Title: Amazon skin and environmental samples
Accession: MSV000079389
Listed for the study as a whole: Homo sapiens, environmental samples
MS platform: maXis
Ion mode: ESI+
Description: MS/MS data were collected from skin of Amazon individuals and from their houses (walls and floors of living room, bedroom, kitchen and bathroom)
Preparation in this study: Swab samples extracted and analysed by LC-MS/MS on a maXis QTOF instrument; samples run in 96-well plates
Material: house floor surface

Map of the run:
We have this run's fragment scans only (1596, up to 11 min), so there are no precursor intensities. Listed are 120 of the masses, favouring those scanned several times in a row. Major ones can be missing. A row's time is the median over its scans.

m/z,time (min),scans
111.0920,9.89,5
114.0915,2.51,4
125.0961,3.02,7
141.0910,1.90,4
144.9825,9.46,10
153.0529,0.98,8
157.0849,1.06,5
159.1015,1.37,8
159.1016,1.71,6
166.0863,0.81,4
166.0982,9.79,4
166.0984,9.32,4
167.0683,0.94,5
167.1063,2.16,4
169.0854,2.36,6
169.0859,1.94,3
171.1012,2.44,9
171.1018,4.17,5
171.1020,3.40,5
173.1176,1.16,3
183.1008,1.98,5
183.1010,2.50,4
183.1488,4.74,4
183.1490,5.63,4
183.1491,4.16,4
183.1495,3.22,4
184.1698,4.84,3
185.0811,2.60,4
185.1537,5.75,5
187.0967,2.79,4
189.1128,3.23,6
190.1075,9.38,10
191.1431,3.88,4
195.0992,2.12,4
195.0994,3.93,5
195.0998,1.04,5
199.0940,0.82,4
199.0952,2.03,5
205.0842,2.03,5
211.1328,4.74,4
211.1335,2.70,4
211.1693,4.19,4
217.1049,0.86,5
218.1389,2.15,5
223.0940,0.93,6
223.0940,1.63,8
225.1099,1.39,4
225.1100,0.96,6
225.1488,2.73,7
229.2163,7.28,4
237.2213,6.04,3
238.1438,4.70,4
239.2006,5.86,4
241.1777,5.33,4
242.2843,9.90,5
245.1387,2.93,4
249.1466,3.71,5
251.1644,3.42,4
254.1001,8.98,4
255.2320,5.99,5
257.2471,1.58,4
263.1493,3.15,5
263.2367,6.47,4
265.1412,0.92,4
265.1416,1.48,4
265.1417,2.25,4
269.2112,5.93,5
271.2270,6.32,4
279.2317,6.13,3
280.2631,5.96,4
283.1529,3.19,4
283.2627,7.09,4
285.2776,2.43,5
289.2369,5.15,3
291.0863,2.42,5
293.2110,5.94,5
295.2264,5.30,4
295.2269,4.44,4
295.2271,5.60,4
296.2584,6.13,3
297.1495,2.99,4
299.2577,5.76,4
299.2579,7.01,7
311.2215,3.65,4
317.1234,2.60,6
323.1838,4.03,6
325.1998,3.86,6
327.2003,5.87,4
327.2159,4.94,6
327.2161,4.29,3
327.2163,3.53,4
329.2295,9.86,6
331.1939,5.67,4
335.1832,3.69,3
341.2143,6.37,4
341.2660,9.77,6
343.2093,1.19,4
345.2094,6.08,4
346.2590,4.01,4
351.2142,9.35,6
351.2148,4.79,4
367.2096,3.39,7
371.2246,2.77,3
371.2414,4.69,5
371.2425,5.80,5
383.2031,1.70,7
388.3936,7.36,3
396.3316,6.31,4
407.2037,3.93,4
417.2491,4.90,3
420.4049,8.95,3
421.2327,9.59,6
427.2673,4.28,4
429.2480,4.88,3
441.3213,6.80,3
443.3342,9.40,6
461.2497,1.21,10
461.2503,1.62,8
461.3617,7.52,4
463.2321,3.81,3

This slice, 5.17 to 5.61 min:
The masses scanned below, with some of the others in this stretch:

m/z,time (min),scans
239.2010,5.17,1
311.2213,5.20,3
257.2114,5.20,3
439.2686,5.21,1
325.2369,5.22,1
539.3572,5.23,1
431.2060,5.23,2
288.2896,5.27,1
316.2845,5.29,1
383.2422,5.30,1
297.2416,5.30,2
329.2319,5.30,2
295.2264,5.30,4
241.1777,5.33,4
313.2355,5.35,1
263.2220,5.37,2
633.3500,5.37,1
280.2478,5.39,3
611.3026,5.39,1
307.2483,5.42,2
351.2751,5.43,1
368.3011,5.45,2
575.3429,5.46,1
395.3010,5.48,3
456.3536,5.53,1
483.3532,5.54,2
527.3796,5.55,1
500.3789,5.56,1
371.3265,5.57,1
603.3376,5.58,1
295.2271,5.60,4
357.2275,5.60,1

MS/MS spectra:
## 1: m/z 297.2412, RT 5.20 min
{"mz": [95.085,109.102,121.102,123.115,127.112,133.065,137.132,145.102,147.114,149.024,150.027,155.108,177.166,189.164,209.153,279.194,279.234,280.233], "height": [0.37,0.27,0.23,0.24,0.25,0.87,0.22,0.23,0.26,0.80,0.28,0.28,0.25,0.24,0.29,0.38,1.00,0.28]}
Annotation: Composition C18H33O3+; not identified further. A better scan would help confirm this.

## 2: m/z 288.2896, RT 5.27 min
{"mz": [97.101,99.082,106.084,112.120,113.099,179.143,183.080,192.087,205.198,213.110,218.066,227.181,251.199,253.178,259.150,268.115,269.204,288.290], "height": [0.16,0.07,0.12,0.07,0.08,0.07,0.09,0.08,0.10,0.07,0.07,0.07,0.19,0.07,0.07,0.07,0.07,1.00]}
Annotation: Tentative composition C17H38NO2+.

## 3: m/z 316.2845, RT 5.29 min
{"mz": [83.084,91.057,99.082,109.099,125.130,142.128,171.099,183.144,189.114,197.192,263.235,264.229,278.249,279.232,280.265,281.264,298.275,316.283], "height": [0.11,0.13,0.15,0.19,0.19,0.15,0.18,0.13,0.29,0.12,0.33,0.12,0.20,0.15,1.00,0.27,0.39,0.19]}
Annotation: Composition C18H38NO3+; not identified further.

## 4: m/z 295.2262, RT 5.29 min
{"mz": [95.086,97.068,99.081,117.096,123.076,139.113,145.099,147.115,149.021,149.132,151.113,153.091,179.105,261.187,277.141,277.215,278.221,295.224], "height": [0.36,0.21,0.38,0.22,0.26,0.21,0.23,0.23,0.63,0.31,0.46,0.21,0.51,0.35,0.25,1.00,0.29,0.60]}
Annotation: Neutral losses: H2O to 277.215. Small ions: 151.113 C10H15O+, 149.132 C11H17+, 139.113 C9H15O+, 99.081 C6H11O+, 95.086 C7H11+.

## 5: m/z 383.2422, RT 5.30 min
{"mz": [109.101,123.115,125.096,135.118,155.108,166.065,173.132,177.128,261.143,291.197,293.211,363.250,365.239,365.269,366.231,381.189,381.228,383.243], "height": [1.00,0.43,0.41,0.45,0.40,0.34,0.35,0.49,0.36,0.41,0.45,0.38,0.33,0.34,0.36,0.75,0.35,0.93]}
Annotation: Small ions: 173.132 C13H17+, 155.108 C9H15O2+, 109.101 C8H13+.

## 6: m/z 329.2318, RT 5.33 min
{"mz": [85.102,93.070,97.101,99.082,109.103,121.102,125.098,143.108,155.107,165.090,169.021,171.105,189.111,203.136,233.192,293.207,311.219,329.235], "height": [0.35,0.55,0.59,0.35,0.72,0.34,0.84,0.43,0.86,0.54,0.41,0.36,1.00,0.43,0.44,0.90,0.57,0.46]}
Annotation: Tentative composition C18H33O5+. A better scan would help confirm this.

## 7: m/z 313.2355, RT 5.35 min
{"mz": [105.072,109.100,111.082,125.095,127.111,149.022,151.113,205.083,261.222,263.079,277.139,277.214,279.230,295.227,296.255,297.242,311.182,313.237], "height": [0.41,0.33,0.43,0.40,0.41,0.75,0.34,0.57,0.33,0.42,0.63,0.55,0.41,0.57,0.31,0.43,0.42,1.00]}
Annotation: Tentative composition C18H33O4+. A better scan would help confirm this. Some main peaks are unassigned, so the spectrum may be mixed.

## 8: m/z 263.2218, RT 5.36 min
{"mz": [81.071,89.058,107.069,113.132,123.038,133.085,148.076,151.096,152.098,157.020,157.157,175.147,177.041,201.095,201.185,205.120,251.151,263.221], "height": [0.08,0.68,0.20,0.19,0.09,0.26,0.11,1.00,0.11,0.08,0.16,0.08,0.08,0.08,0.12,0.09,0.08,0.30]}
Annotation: Likely formula C14H30O4 ([M+H]+, ion C14H31O4+). Likely class: Organooxygen compounds.
Candidates for C14H30O4 [M+H]+, with the chance of each: 2-[2-(2-octoxyethoxy)ethoxy]ethanol, CCCCCCCCOCCOCCOCCO, p=0.38; 2-[2-[2-(2-ethylhexoxy)ethoxy]ethoxy]ethanol, CCCCC(CC)COCCOCCOCCO, p=0.04; other, p=0.58
Annotated peaks: 81.071: C6H9+; 113.132: C8H17+; 151.096: C6H15O4+; 175.147: C13H19+; 201.185: C12H25O2+ loss of C2H6O2; 263.221: C14H31O4+ (precursor)

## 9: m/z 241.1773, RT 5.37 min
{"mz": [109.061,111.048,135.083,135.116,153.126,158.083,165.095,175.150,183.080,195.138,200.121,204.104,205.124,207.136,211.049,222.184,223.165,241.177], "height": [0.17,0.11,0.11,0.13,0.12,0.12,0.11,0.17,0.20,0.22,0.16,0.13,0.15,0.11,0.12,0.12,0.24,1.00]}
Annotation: Tentative composition C12H26NaO3+. A better scan would help confirm this.

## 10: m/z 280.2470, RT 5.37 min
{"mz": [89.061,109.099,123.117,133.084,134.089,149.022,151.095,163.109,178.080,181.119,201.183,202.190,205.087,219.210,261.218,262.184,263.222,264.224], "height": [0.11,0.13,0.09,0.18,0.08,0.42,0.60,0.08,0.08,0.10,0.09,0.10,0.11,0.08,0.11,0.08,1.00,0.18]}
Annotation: Comes out with scan 8, and the two masses fit one molecule, C14H30O4, as [M+H]+ there and [M+NH4]+ here. So this ion is probably C14H34NO4+.

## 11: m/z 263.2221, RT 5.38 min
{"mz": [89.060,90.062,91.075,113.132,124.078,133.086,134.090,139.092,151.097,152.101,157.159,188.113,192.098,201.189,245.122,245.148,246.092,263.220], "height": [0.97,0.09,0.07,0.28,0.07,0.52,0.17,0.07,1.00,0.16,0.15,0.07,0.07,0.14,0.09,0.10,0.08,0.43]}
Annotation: Likely formula C14H30O4 ([M+H]+, ion C14H31O4+). Likely class: Organooxygen compounds.
Candidates for C14H30O4 [M+H]+, with the chance of each: 2-[2-(2-octoxyethoxy)ethoxy]ethanol, CCCCCCCCOCCOCCOCCO, p=0.50; 2-[2-[2-(2-ethylhexoxy)ethoxy]ethoxy]ethanol, CCCCC(CC)COCCOCCOCCO, p=0.04; other, p=0.46
Annotated peaks: 91.075: C4H11O2+; 113.132: C8H17+; 151.097: C6H15O4+; 157.159: C10H21O+; 263.220: C14H31O4+ (precursor)

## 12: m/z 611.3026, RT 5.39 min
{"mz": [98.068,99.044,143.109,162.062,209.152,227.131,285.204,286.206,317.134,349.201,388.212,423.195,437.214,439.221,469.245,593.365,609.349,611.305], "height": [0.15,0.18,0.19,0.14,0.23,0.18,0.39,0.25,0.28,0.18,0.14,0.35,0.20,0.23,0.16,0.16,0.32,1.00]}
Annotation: Tentative composition C29H48NaO12+. This ion alone may not settle the call.

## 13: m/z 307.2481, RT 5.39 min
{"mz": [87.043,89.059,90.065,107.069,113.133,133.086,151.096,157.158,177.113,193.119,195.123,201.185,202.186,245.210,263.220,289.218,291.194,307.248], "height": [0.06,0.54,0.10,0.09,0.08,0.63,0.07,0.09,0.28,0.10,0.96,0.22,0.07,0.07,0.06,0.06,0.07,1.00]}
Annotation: [M+H]+ of C16H34O5; best candidate, uncertain: CCCCCCCCOCCOCCOCCOCCO. Likely class: Organooxygen compounds.
Candidates for C16H34O5 [M+H]+, with the chance of each: CCCCCCCCOCCOCCOCCOCCO, p=0.56; other, p=0.44
Annotated peaks: 87.043: C4H7O2+; 89.059: C4H9O2+; 107.069: C4H11O3+; 113.133: C8H17+; 133.086: C6H13O3+; 151.096: C6H15O4+; 157.158: C10H21O+; 177.113: C8H17O4+; 195.123: C8H19O5+; 201.185: C12H25O2+; 245.210: C14H29O3+ loss of C2H6O2; 263.220: C14H31O4+ loss of C2H4O; 307.248: C16H35O5+ (precursor)

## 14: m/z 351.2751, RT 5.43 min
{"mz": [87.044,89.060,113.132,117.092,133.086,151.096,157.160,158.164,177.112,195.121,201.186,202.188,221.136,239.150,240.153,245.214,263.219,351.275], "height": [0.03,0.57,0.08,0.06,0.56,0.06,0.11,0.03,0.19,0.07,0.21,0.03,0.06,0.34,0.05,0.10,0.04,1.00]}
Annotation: Likely formula C18H38O6 ([M+H]+, ion C18H39O6+). Likely class: Organooxygen compounds.
Candidates for C18H38O6 [M+H]+, with the chance of each: 3,6,9,12,15-Pentaoxatricosan-1-ol, CCCCCCCCOCCOCCOCCOCCOCCO, p=0.27; other, p=0.73
Annotated peaks: 87.044: C4H7O2+; 89.060: C4H9O2+; 113.132: C8H17+; 117.092: C6H13O2+; 133.086: C6H13O3+; 151.096: C6H15O4+; 177.112: C8H17O4+; 201.186: C12H25O2+; 239.150: C10H23O6+; 351.275: C18H39O6+ (precursor)

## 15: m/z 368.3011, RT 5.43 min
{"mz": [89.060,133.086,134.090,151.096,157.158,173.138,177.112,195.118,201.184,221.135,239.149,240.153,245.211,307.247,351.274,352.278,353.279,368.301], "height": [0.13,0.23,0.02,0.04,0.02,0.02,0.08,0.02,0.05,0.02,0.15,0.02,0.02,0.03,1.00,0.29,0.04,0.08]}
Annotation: Comes out with scan 14, and together they fit one molecule, C18H38O6, as [M+H]+ there and [M+NH4]+ here. So this ion is probably C18H42NO6+.
Candidates for C18H38O6 [M+NH4]+, with the chance of each: 3,6,9,12,15-Pentaoxatricosan-1-ol, CCCCCCCCOCCOCCOCCOCCOCCO, p=0.27; CCC(C)CCCCOCCOCCOCCOCCOCCO, p=0.08; CC(C)CCCCCOCCOCCOCCOCCOCCO, p=0.05; CCCCC(C)CCOCCOCCOCCOCCOCCO, p=0.04; other, p=0.56
Annotated peaks: 89.060: C4H9O2+; 133.086: C6H13O3+; 151.096: C6H15O4+; 177.112: C8H17O4+; 201.184: C12H25O2+; 239.149: C10H23O6+; 351.274: C18H39O6+ loss of NH3; 368.301: C18H42NO6+ (precursor)

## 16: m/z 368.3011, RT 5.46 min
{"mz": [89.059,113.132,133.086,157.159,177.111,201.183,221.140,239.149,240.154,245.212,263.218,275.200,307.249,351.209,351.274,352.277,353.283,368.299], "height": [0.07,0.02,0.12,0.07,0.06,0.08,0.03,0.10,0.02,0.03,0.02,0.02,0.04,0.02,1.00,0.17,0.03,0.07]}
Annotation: Elutes with scan 14, and together they fit one molecule, C18H38O6, as [M+H]+ there and [M+NH4]+ here. The ion is then C18H42NO6+.
Candidates for C18H38O6 [M+NH4]+, with the chance of each: 3,6,9,12,15-Pentaoxatricosan-1-ol, CCCCCCCCOCCOCCOCCOCCOCCO, p=0.27; CCC(C)CCCCOCCOCCOCCOCCOCCO, p=0.08; CC(C)CCCCCOCCOCCOCCOCCOCCO, p=0.05; CCCCC(C)CCOCCOCCOCCOCCOCCO, p=0.04; other, p=0.56
Annotated peaks: 89.059: C4H9O2+; 133.086: C6H13O3+; 157.159: C10H21O+; 177.111: C8H17O4+; 239.149: C10H23O6+; 307.249: C16H35O5+ loss of C2H7NO; 351.274: C18H39O6+ loss of NH3; 368.299: C18H42NO6+ (precursor)

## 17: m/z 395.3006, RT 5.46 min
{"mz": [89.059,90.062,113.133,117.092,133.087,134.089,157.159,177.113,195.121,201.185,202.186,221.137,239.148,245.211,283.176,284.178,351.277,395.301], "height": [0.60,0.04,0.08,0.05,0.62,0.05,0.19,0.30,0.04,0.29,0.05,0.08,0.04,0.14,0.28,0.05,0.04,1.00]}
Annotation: Likely formula C20H42O7 ([M+H]+, ion C20H43O7+).
Candidates for C20H42O7 [M+H]+, with the chance of each: CCCCCCCCOCCOCCOCCOCCOCCOCCO, p=0.27; other, p=0.73
Annotated peaks: 89.059: C4H9O2+; 113.133: C8H17+; 117.092: C6H13O2+; 133.087: C6H13O3+; 157.159: C10H21O+; 177.113: C8H17O4+; 201.185: C12H25O2+; 239.148: C10H23O6+; 245.211: C14H29O3+; 283.176: C12H27O7+; 395.301: C20H43O7+ (precursor)

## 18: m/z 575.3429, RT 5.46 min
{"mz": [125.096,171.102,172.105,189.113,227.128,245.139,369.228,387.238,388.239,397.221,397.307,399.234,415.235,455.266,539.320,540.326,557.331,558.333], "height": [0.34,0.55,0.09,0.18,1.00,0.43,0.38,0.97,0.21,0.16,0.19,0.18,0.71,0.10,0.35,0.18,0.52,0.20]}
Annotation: Tentative composition C29H51O11+.
Annotated peaks: 125.096: C8H13O+; 171.102: C9H15O3+; 189.113: C9H17O4+; 227.128: C12H19O4+; 245.139: C12H21O5+; 369.228: C20H33O6+; 387.238: C20H35O7+; 397.221: C21H33O7+; 415.235: C21H35O8+; 455.266: C24H39O8+; 539.320: C29H47O9+ loss of 2 H2O; 540.326: C29H48O9+•; 557.331: C29H49O10+ loss of H2O

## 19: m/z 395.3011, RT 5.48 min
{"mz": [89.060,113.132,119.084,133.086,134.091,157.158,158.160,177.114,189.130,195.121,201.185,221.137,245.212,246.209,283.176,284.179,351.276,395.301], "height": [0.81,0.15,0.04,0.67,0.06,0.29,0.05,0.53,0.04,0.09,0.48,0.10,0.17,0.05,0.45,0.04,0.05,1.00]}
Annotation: Likely formula C20H42O7 ([M+H]+, ion C20H43O7+). Likely class: Organooxygen compounds.
Candidates for C20H42O7 [M+H]+, with the chance of each: CCCCCCCCOCCOCCOCCOCCOCCOCCO, p=0.27; other, p=0.73
Annotated peaks: 89.060: C4H9O2+; 113.132: C8H17+; 133.086: C6H13O3+; 157.158: C10H21O+; 201.185: C12H25O2+; 221.137: C10H21O5+; 245.212: C14H29O3+; 283.176: C12H27O7+; 351.276: C18H39O6+ loss of C2H4O; 395.301: C20H43O7+ (precursor)

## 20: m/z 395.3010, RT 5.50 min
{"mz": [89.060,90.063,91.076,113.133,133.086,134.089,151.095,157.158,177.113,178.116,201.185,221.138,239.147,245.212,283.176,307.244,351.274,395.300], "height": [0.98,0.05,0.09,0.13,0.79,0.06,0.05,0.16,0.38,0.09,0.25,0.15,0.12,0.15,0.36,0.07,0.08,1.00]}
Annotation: Likely formula C20H42O7 ([M+H]+, ion C20H43O7+). Likely class: Organooxygen compounds.
Candidates for C20H42O7 [M+H]+, with the chance of each: CCCCCCCCOCCOCCOCCOCCOCCOCCO, p=0.27; other, p=0.73
Annotated peaks: 89.060: C4H9O2+; 91.076: C4H11O2+; 113.133: C8H17+; 133.086: C6H13O3+; 157.158: C10H21O+; 177.113: C8H17O4+; 201.185: C12H25O2+; 221.138: C10H21O5+; 245.212: C14H29O3+; 283.176: C12H27O7+; 351.274: C18H39O6+ loss of C2H4O; 395.300: C20H43O7+ (precursor)

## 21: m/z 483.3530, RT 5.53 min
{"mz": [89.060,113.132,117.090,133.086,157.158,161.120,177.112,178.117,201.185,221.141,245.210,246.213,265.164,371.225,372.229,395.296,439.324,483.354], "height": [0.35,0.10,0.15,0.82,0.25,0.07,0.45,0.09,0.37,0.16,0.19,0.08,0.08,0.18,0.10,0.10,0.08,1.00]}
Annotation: Likely formula C24H50O9 ([M+H]+, ion C24H51O9+). Likely class: Organooxygen compounds.
Candidates for C24H50O9 [M+H]+, with the chance of each: CCCCCCCCOCCOCCOCCOCCOCCOCCOCCOCCO, p=0.27; other, p=0.73
Annotated peaks: 89.060: C4H9O2+; 113.132: C8H17+; 117.090: C6H13O2+; 133.086: C6H13O3+; 157.158: C10H21O+; 177.112: C8H17O4+; 201.185: C12H25O2+; 245.210: C14H29O3+; 265.164: C12H25O6+; 483.354: C24H51O9+ (precursor)

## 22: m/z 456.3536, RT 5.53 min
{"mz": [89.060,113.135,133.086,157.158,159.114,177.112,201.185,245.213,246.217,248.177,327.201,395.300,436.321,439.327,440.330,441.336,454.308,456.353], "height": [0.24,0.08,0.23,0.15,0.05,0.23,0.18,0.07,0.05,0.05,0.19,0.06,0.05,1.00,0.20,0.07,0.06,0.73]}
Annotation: Likely formula C22H46O8 ([M+NH4]+, ion C22H50NO8+).
Candidates for C22H46O8 [M+NH4]+, with the chance of each: CCCCCCCCOCCOCCOCCOCCOCCOCCOCCO, p=0.27; CCCCC(CC)COCCOCCOCCOCCOCCOCCOCCO, p=0.03; other, p=0.70
Annotated peaks: 89.060: C4H9O2+; 133.086: C6H13O3+; 157.158: C10H21O+; 177.112: C8H17O4+; 201.185: C12H25O2+; 327.201: C14H31O8+; 395.300: C20H43O7+ loss of C2H7NO; 439.327: C22H47O8+ loss of NH3; 456.353: C22H50NO8+ (precursor)

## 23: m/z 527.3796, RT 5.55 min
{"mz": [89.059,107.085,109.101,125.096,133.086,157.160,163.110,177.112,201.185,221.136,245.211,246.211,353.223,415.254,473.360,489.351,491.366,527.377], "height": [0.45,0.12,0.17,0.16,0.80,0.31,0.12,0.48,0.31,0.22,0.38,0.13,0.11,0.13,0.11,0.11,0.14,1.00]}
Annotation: Tentative composition C26H55O10+.
Candidates for C26H54O10 [M+H]+, with the chance of each: CCCCCCCCOCCOCCOCCOCCOCCOCCOCCOCCOCCO, p=0.20; CC(C)(C)CC(C)(C)OCCOCCOCCOCCOCCOCCOCCOCCOCCO, p=0.04; other, p=0.76
Annotated peaks: 89.059: C4H9O2+; 107.085: C8H11+; 109.101: C8H13+; 125.096: C8H13O+; 133.086: C6H13O3+; 157.160: C10H21O+; 177.112: C8H17O4+; 201.185: C12H25O2+; 245.211: C14H29O3+; 415.254: C18H39O10+; 527.377: C26H55O10+ (precursor)

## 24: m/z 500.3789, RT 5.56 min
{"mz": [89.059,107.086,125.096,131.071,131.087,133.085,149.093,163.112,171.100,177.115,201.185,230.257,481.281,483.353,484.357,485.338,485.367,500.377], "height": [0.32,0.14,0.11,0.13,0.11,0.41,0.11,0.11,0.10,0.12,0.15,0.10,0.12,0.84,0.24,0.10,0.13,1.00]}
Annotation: Appears at about the same time as scan 21, and together they fit one molecule, C24H50O9, as [M+H]+ there and [M+NH4]+ here. The ion is then C24H54NO9+.
Candidates for C24H50O9 [M+NH4]+, with the chance of each: CCCCCCCCOCCOCCOCCOCCOCCOCCOCCOCCO, p=0.11; other, p=0.89
Annotated peaks: 89.059: C4H9O2+; 107.086: C8H11+; 125.096: C8H13O+; 131.071: C6H11O3+; 133.085: C6H13O3+; 163.112: C11H15O+; 177.115: C11H15NO+•; 201.185: C12H25O2+; 483.353: C24H51O9+ loss of NH3; 500.377: C24H54NO9+ (precursor)

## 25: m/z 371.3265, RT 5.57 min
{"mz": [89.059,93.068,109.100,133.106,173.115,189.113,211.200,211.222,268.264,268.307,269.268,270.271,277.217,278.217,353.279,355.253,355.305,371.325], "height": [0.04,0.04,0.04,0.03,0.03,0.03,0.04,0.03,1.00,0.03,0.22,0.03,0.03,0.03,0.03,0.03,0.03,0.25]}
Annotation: Composition C21H43N2O3+; not identified further. A better scan would help confirm this.
Annotated peaks: 268.264: C17H34NO+; 371.325: C21H43N2O3+ (precursor)

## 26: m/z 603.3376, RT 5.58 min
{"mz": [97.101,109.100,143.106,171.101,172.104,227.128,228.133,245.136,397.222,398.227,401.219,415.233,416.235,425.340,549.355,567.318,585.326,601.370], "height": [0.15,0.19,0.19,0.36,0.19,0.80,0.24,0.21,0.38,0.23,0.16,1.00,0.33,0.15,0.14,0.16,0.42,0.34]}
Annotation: Tentative composition C30H51O12+.
Annotated peaks: 97.101: C7H13+; 109.100: C8H13+; 143.106: C8H15O2+; 171.101: C9H15O3+; 227.128: C12H19O4+; 397.222: C21H33O7+; 398.227: C21H34O7+•; 401.219: C20H33O8+; 415.233: C21H35O8+; 567.318: C30H47O10+ loss of 2 H2O; 585.326: C30H49O11+ loss of H2O

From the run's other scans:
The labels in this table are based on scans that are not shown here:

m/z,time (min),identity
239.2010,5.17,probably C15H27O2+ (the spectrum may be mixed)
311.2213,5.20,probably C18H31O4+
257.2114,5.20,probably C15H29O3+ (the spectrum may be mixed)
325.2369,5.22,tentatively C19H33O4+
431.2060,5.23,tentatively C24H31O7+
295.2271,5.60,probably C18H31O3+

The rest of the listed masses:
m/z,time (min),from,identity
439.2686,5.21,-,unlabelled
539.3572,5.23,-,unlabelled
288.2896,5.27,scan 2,tentatively C17H38NO2+
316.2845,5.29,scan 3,probably C18H38NO3+
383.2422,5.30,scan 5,unlabelled
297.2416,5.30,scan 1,probably C18H33O3+
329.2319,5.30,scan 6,tentatively C18H33O5+
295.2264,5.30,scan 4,unlabelled
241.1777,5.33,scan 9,tentatively C12H26NaO3+
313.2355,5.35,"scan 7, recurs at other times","tentatively C18H33O4+ (the spectrum may be mixed) (perhaps background, or a peak's tail)"
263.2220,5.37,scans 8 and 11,probably C14H30O4 [M+H]+
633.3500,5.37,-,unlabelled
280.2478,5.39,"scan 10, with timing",probably [M+NH4]+ of the molecule that gives 263.2220 (C14H30O4)
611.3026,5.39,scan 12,tentatively C29H48NaO12+
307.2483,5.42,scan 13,"tentatively CCCCCCCCOCCOCCOCCOCCO, C16H34O5 [M+H]+, usually a lab contaminant"
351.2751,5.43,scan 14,probably C18H38O6 [M+H]+
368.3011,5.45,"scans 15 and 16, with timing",probably [M+NH4]+ of the molecule that gives 351.2751 (C18H38O6)
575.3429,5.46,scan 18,tentatively C29H51O11+
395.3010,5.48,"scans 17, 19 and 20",probably C20H42O7 [M+H]+
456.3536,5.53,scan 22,probably C22H46O8 [M+NH4]+
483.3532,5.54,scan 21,probably C24H50O9 [M+H]+
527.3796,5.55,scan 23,tentatively C26H55O10+
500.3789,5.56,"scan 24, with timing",probably [M+NH4]+ of the molecule that gives 483.3532 (C24H50O9)
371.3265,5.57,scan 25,probably C21H43N2O3+
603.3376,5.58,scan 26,tentatively C30H51O12+
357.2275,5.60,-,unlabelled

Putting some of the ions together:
- At 5.37 min, 2 masses probably come from one molecule, C14H30O4: 263.2220 [M+H]+ and 280.2478 [M+NH4]+.
- At 5.43 min, 2 masses probably come from one molecule, C18H38O6: 351.2751 [M+H]+ and 368.3011 [M+NH4]+.
- At 5.54 min, 2 masses probably come from one molecule, C24H50O9: 483.3532 [M+H]+ and 500.3789 [M+NH4]+.